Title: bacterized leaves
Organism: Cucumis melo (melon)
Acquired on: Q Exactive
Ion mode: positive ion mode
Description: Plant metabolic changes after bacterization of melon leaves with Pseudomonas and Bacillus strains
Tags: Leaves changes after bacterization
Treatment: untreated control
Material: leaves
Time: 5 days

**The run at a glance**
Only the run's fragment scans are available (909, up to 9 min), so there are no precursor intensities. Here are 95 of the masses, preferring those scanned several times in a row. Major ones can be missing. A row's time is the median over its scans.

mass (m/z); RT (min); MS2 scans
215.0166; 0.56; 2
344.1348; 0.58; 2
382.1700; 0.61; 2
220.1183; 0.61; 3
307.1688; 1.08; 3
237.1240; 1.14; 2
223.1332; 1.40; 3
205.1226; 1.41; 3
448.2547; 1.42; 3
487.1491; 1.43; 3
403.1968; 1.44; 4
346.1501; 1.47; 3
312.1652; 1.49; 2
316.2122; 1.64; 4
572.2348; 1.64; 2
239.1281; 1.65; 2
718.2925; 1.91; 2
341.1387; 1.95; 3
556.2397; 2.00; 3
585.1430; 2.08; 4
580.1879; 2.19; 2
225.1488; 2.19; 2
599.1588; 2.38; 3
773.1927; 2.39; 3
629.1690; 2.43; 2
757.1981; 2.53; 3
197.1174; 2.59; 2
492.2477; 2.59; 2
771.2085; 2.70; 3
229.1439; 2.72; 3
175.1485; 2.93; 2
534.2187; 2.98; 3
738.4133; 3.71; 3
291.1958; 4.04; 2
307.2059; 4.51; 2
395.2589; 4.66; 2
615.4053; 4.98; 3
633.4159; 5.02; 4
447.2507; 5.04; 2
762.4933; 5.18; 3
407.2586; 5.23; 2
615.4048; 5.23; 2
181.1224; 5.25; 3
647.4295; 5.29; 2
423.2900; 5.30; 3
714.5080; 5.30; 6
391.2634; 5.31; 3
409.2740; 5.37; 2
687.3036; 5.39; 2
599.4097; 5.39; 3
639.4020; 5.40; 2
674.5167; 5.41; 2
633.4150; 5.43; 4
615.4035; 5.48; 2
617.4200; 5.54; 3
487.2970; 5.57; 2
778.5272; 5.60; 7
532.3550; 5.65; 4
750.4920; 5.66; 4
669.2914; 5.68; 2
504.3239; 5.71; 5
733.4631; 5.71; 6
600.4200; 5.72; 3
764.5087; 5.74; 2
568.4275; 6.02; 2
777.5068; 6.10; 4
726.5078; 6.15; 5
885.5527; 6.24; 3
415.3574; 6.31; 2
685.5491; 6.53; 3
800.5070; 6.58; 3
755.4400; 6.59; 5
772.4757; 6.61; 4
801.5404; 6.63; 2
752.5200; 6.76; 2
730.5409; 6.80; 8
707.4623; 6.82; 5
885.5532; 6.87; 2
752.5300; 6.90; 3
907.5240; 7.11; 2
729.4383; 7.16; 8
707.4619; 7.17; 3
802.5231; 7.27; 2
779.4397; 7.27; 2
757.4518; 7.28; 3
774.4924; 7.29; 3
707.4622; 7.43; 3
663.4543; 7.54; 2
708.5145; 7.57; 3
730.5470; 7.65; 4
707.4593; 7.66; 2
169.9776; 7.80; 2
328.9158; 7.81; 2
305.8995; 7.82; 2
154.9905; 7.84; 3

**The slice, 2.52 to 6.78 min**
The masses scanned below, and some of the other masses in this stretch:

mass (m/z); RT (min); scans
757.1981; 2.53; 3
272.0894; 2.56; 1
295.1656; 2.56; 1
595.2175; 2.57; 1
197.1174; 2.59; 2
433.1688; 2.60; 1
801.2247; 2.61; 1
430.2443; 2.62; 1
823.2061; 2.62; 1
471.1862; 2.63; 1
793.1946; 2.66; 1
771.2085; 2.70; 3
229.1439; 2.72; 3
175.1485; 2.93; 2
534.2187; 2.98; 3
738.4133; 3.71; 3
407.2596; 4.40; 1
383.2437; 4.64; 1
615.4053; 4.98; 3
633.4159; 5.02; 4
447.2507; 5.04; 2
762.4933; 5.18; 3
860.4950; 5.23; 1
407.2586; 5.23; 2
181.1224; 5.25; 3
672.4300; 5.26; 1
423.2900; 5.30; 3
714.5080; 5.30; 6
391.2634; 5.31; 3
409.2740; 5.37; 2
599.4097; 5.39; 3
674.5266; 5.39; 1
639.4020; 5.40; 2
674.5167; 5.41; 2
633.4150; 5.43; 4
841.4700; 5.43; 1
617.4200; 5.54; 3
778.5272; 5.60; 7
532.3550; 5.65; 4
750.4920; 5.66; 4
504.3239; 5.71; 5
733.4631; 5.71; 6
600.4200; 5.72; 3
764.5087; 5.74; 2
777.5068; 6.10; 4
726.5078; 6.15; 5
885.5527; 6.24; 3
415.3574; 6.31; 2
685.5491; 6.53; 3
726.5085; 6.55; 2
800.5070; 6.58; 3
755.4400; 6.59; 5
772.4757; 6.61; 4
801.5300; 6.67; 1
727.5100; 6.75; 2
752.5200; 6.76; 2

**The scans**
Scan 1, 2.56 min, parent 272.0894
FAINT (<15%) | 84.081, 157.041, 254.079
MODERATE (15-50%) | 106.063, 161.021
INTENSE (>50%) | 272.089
Likely formula C13H15NO4 ([M+Na]+, ion C13H15NNaO4+). Confidence 0.78.
Peaks: 272.089 C13H15NNaO4+ (precursor); 161.021 C7H6NaO3+ loss of C6H9NO; 106.063 C5H9NNa+ loss of C8H6O4; 84.081 C5H10N+ loss of C8H5NaO4
Structure candidates for C13H15NO4 [M+Na]+, most likely first: 0.17 1-(3-hydroxybenzoyl)piperidine-2-carboxylic acid, O=C(O)C1CCCCN1C(=O)c1cccc(O)c1; 0.83 none of these

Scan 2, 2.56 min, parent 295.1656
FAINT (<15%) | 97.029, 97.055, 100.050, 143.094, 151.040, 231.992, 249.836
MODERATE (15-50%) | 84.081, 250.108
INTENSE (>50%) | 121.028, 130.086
Neutral losses: C2H7N to 250.108. Formula candidates: C15H23N2O4+ 0.90. If right, neutral C15H22N2O4, [M+H]+. Under C15H23N2O4+: fragments: 250.108 C13H16NO4+, 130.086 C6H12NO2+, 121.028 C7H5O2+, 84.081 C5H10N+.

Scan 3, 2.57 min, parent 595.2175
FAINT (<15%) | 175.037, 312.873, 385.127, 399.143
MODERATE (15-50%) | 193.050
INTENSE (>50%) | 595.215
Likely formula C30H36O11 ([M+Na]+, ion C30H36NaO11+). This scan alone may not settle the call. Confidence 0.82.
Peaks: 595.215 C30H36NaO11+ (precursor); 385.127 C19H22NaO7+; 193.050 C10H9O4+; 175.037 C8H8NaO3+
Structure candidates for C30H36O11 [M+Na]+, most likely first: 0.10 COc1cc(C(O)C(CO)Oc2ccc(C(O)C(CO)Oc3ccc(C=CCO)cc3OC)cc2OC)ccc1O (in silico); 0.05 COc1cc(C(O)C(CO)Oc2c(OC)cc(C3Oc4c(O)cc(CCCO)cc4C3CO)cc2OC)ccc1O (in silico); 0.03 COc1cc(C(O)C(CO)Oc2ccc(C3OC(c4ccc(O)c(OC)c4)C(CO)C3CO)cc2OC)ccc1O; 0.82 none of these

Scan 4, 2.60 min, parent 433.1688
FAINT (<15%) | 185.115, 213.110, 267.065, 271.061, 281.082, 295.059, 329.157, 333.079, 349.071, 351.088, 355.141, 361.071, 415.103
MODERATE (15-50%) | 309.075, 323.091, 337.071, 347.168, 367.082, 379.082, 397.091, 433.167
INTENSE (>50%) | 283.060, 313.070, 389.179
Tentative composition C17H30NaO11+. Some main peaks are unassigned, so the spectrum may be mixed.

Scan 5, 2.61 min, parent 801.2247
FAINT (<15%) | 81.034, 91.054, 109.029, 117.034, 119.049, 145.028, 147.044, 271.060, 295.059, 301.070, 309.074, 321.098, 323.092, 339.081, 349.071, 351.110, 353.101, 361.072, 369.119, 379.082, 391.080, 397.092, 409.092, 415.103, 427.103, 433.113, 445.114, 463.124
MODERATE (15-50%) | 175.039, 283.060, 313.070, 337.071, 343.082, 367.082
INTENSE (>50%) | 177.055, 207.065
[M+H]+ of C38H40O19; a weak lead is 6'''-O-Sinapoylsaponarin, COc1cc(C=CC(=O)OCC2OC(Oc3cc4oc(-c5ccc(O)cc5)cc(=O)c4c(O)c3C3OC(CO)C(O)C(O)C3O)C(O)C(O)C2O)cc(OC)c1O or something close to it. Confidence 0.52. Class: Flavonoids.
Peaks: 433.113 C21H21O10+; 415.103 C21H19O9+; 397.092 C21H17O8+; 379.082 C21H15O7+; 367.082 C20H15O7+; 343.082 C18H15O7+; 337.071 C19H13O6+; 313.070 C17H13O6+; 283.060 C16H11O5+; 207.065 C11H11O4+; 177.055 C10H9O3+; 175.039 C10H7O3+; 147.044 C9H7O2+; 145.028 C9H5O2+; 119.049 C8H7O+
Structure candidates for C38H40O19 [M+H]+, most likely first: 0.15 6'''-O-Sinapoylsaponarin, COc1cc(C=CC(=O)OCC2OC(Oc3cc4oc(-c5ccc(O)cc5)cc(=O)c4c(O)c3C3OC(CO)C(O)C(O)C3O)C(O)C(O)C2O)cc(OC)c1O; 0.09 2''-O-(6-sinapoylglucosyl)isovitexin, COc1cc(C=CC(=O)OCC2OC(OC3C(c4c(O)cc5oc(-c6ccc(O)cc6)cc(=O)c5c4O)OC(CO)C(O)C3O)C(O)C(O)C2O)cc(OC)c1O; 0.76 none of these

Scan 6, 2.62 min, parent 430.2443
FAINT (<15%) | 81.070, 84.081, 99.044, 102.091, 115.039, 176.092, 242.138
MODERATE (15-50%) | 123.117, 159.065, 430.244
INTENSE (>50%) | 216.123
[M+H]+ of C21H35NO8, probably COC(=O)CCC(=O)OCCN1C(C)(C)CC(OC(=O)CCC(=O)OC)CC1(C)C. Confidence 0.78. Class: Carboxylic acids and derivatives.
Peaks: 430.244 C21H36NO8+ (precursor); 242.138 C12H20NO4+ loss of C9H16O4; 216.123 C10H18NO4+; 159.065 C7H11O4+ (piece *CCOC(=O)CCC(=O)OC); 123.117 C9H15+; 115.039 C5H7O3+ (piece *C(=O)CCC(=O)OC); 102.091 C5H12NO+; 99.044 C5H7O2+; 84.081 C5H10N+ tetrahydropyridinium (piperidine type); 81.070 C6H9+
Structure candidates for C21H35NO8 [M+H]+, most likely first: 0.78 COC(=O)CCC(=O)OCCN1C(C)(C)CC(OC(=O)CCC(=O)OC)CC1(C)C; 0.22 none of these

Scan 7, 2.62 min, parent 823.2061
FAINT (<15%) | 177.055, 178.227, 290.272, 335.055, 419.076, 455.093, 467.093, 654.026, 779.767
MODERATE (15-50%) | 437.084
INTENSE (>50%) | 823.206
Comes out with scan 5, and the two masses fit one molecule, C38H40O19, as [M+H]+ there and [M+Na]+ here. [M+Na]+ of C38H40O19; a weak lead is 6'''-O-Sinapoylsaponarin, COc1cc(C=CC(=O)OCC2OC(Oc3cc4oc(-c5ccc(O)cc5)cc(=O)c4c(O)c3C3OC(CO)C(O)C(O)C3O)C(O)C(O)C2O)cc(OC)c1O or something close to it. Confidence 0.52. Class: Flavonoids.
Peaks: 823.206 C38H40NaO19+ (precursor); 467.093 C22H20NaO10+; 437.084 C21H18NaO9+; 335.055 C19H11O6+; 177.055 C10H9O3+
Structure candidates for C38H40O19 [M+Na]+, most likely first: 0.08 6'''-O-Sinapoylsaponarin, COc1cc(C=CC(=O)OCC2OC(Oc3cc4oc(-c5ccc(O)cc5)cc(=O)c4c(O)c3C3OC(CO)C(O)C(O)C3O)C(O)C(O)C2O)cc(OC)c1O; 0.06 2''-O-(6-sinapoylglucosyl)isovitexin, COc1cc(C=CC(=O)OCC2OC(OC3C(c4c(O)cc5oc(-c6ccc(O)cc6)cc(=O)c5c4O)OC(CO)C(O)C3O)C(O)C(O)C2O)cc(OC)c1O; 0.86 none of these

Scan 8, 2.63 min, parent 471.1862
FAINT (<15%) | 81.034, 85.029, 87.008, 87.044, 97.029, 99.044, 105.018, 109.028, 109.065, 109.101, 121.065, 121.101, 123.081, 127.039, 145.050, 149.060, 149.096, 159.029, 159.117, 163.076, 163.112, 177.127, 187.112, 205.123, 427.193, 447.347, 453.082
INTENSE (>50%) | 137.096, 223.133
Tentative composition C22H31O11+. Confidence 0.78.
Peaks: 223.133 C13H19O3+; 205.123 C13H17O2+; 177.127 C12H17O+; 163.112 C11H15O+; 159.117 C12H15+; 159.029 C6H7O5+; 149.096 C10H13O+; 149.060 C9H9O2+; 137.096 C9H13O+; 127.039 C6H7O3+; 121.065 C8H9O+; 109.065 C7H9O+; 109.028 C6H5O2+; 97.029 C5H5O2+; 87.044 C4H7O2+; 85.029 C4H5O2+

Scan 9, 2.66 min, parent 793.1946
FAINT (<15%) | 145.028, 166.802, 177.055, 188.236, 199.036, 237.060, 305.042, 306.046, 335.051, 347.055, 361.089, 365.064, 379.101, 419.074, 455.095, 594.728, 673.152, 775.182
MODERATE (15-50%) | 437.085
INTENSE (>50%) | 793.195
Likely formula C37H38O18 ([M+Na]+, ion C37H38NaO18+). Confidence 0.99. Class: Flavonoids.
Peaks: 793.195 C37H38NaO18+ (precursor); 775.182 C37H36NaO17+ loss of H2O; 673.152 C33H30NaO14+ loss of C4H8O4; 437.085 C21H18NaO9+; 419.074 C21H16NaO8+; 365.064 C18H14NaO7+; 347.055 C20H11O6+; 305.042 C16H10NaO5+; 177.055 C10H9O3+; 145.028 C9H5O2+
Structure candidates for C37H38O18 [M+Na]+, most likely first: 0.27 2''-O-(6-feruloylglucosyl)isovitexin, COc1cc(C=CC(=O)OCC2OC(OC3C(c4c(O)cc5oc(-c6ccc(O)cc6)cc(=O)c5c4O)OC(CO)C(O)C3O)C(O)C(O)C2O)ccc1O; 0.12 6'''-Feruloylsaponarin, COc1cc(C=CC(=O)OCC2OC(Oc3cc4oc(-c5ccc(O)cc5)cc(=O)c4c(O)c3C3OC(CO)C(O)C(O)C3O)C(O)C(O)C2O)ccc1O; 0.61 none of these

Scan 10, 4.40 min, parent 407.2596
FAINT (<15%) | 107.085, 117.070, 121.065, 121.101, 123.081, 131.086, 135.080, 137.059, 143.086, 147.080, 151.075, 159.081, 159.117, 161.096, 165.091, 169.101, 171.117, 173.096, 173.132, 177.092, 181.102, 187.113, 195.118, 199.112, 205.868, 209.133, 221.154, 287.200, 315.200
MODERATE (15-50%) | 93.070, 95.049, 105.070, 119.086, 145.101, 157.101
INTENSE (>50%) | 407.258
Tentative composition C27H35O3+. Confidence 0.84.
Peaks: 407.258 C27H35O3+ (precursor); 287.200 C19H27O2+ loss of C8H8O; 221.154 C14H21O2+ loss of C13H14O; 209.133 C16H17+ loss of C11H18O3; 199.112 C14H15O+; 195.118 C15H15+; 187.113 C13H15O+; 181.102 C14H13+; 177.092 C11H13O2+; 173.132 C13H17+; 173.096 C12H13O+; 171.117 C13H15+; 169.101 C13H13+; 165.091 C10H13O2+; 161.096 C11H13O+; 159.117 C12H15+; 159.081 C11H11O+; 157.101 C12H13+; 151.075 C9H11O2+; 147.080 C10H11O+; 145.101 C11H13+; 143.086 C11H11+; 137.059 C8H9O2+; 135.080 C9H11O+; 131.086 C10H11+; 123.081 C8H11O+; 121.101 C9H13+; 121.065 C8H9O+; 119.086 C9H11+; 117.070 C9H9+; 107.085 C8H11+; 105.070 C8H9+; 95.049 C6H7O+; 93.070 C7H9+

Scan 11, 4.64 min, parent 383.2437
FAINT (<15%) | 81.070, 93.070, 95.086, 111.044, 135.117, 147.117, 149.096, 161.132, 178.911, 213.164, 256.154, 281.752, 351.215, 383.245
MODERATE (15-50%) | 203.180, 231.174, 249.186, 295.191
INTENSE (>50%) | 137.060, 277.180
Likely formula C21H34O6 ([M+H]+, ion C21H35O6+). Confidence 0.79.
Peaks: 383.245 C21H35O6+ (precursor); 295.191 C17H27O4+ loss of C4H8O2; 277.180 C17H25O3+ loss of C4H10O3; 249.186 C16H25O2+ loss of C5H10O4; 231.174 C16H23O+ loss of C5H12O5; 203.180 C15H23+ loss of C6H12O6; 161.132 C12H17+; 149.096 C10H13O+; 147.117 C11H15+; 137.060 C8H9O2+; 135.117 C10H15+; 111.044 C6H7O2+; 95.086 C7H11+; 93.070 C7H9+; 81.070 C6H9+

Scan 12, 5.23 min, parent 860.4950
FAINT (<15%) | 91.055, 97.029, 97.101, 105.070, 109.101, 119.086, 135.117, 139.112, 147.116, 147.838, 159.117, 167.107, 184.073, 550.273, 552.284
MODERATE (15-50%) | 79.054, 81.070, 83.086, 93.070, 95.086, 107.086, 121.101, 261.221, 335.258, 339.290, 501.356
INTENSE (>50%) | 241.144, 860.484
Small ions: 159.117 C12H15+, 139.112 C9H15O+, 135.117 C10H15+, 121.101 C9H13+, 119.086 C9H11+, 109.101 C8H13+, 107.086 C8H11+, 105.070 C8H9+, 97.101 C7H13+, 97.029 C5H5O2+, 95.086 C7H11+, 93.070 C7H9+, 91.055 C7H7+, 83.086 C6H11+, 81.070 C6H9+, 79.054 C6H7+.

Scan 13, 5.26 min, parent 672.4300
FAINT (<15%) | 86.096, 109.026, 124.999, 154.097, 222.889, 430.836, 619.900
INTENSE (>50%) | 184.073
Small ions: 86.096 C5H12N+. Formula candidates: C33H63NNaO11+ 0.10.

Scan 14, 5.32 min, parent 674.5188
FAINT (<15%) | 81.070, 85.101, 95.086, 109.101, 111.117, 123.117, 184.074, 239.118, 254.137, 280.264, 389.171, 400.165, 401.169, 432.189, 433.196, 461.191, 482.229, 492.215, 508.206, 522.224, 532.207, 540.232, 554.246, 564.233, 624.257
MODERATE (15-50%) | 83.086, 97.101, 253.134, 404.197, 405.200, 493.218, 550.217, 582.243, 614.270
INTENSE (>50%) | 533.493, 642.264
Small ions: 111.117 C8H15+, 97.101 C7H13+, 95.086 C7H11+, 85.101 C6H13+, 83.086 C6H11+, 81.070 C6H9+.

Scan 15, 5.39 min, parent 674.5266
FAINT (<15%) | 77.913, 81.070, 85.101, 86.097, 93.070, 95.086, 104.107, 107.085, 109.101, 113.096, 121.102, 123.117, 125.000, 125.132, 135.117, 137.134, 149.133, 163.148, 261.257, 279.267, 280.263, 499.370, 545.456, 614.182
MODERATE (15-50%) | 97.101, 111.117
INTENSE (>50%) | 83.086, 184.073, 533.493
Small ions: 111.117 C8H15+, 109.101 C8H13+, 97.101 C7H13+, 95.086 C7H11+, 83.086 C6H11+, 81.070 C6H9+. Formula candidates: C41H73NO4P+ 0.20.

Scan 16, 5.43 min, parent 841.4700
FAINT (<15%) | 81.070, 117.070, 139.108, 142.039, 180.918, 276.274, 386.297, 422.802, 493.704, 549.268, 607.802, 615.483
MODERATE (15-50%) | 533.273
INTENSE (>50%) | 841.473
Small ions: 117.070 C9H9+, 81.070 C6H9+.

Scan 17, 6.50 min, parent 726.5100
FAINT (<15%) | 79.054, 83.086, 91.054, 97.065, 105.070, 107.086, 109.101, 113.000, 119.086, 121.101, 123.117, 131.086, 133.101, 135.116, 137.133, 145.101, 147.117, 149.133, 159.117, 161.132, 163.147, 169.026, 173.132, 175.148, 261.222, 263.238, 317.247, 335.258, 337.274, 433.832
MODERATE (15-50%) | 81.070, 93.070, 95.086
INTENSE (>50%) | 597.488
[M+NH4]+ of C40H69O8P; a weak lead is CCC=CCC=CCC=CCCCCCCCC(=O)OC(COC(=O)CCCCCCCC=CCC=CCCCCC)COP(=O)(O)OC or something close to it. Confidence 0.66. Class: Glycerophospholipids.
Peaks: 317.247 C21H33O2+; 169.026 C4H10O5P+; 161.132 C12H17+; 147.117 C11H15+; 135.116 C10H15+; 133.101 C10H13+; 123.117 C9H15+; 121.101 C9H13+; 119.086 C9H11+; 113.000 CH6O4P+; 109.101 C8H13+; 107.086 C8H11+; 105.070 C8H9+; 95.086 C7H11+; 93.070 C7H9+; 91.054 C7H7+; 81.070 C6H9+; 79.054 C6H7+

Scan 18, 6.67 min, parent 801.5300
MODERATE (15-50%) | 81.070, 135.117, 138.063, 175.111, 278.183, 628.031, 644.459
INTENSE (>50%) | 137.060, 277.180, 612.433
Small ions: 135.117 C10H15+, 81.070 C6H9+.

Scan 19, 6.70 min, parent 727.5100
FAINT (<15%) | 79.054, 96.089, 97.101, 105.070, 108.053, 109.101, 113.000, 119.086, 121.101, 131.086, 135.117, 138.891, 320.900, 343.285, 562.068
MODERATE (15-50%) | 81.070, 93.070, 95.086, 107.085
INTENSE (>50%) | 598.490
Small ions: 121.101 C9H13+, 109.101 C8H13+, 107.085 C8H11+, 95.086 C7H11+, 93.070 C7H9+, 81.070 C6H9+, 79.054 C6H7+. Formula candidates: C39H71N2O10+ 0.29.

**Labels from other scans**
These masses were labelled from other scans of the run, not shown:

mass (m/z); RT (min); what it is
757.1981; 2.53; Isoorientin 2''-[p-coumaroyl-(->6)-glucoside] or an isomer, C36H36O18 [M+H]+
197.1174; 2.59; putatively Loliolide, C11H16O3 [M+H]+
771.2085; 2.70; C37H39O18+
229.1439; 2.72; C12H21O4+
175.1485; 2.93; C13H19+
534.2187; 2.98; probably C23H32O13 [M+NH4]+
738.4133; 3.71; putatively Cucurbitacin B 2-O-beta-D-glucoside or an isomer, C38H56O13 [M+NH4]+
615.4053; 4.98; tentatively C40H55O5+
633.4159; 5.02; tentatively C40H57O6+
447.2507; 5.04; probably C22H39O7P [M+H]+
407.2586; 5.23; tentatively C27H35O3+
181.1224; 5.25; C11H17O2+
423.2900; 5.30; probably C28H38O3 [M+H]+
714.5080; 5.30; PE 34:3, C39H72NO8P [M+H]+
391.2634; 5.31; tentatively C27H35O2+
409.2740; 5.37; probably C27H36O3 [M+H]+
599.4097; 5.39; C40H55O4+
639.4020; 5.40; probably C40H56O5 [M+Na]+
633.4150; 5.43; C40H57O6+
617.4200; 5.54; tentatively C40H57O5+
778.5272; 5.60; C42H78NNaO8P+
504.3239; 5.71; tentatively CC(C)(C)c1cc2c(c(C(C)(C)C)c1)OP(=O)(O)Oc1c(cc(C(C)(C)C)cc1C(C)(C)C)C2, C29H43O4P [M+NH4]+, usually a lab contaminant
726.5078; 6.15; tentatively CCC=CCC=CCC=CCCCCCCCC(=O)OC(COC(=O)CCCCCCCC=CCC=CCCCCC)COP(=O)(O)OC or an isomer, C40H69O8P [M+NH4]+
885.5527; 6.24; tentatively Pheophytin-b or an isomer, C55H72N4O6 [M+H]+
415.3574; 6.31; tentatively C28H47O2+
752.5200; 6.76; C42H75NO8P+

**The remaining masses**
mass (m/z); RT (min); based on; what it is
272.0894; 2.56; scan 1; probably C13H15NO4 [M+Na]+
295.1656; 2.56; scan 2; unknown
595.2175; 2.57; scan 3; probably C30H36O11 [M+Na]+
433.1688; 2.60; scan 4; tentatively C17H30NaO11+ (the spectrum may be mixed)
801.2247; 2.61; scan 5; tentatively 6'''-O-Sinapoylsaponarin or an isomer, C38H40O19 [M+H]+
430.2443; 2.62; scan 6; likely COC(=O)CCC(=O)OCCN1C(C)(C)CC(OC(=O)CCC(=O)OC)CC1(C)C, C21H35NO8 [M+H]+, usually a lab contaminant
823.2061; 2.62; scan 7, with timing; probably [M+Na]+ of the molecule that gives 801.2247 (tentatively 6'''-O-Sinapoylsaponarin or an isomer)
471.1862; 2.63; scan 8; tentatively C22H31O11+
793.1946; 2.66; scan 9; probably C37H38O18 [M+Na]+
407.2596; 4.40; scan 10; tentatively C27H35O3+
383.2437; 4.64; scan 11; probably C21H34O6 [M+H]+
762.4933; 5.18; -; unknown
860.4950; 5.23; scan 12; unknown
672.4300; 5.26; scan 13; unknown
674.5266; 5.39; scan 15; unknown
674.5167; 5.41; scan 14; unknown
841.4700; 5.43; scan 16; unknown
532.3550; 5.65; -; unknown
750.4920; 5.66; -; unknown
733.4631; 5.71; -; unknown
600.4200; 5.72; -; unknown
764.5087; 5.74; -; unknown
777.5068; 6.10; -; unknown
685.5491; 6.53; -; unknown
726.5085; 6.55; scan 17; tentatively CCC=CCC=CCC=CCCCCCCCC(=O)OC(COC(=O)CCCCCCCC=CCC=CCCCCC)COP(=O)(O)OC or an isomer, C40H69O8P [M+NH4]+
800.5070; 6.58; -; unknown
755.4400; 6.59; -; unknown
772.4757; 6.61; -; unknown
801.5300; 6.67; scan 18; unknown
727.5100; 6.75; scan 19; unknown

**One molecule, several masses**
- At 2.61 min, 2 masses probably come from one molecule, tentatively 6'''-O-Sinapoylsaponarin or an isomer (C38H40O19): 801.2247 [M+H]+ and 823.2061 [M+Na]+.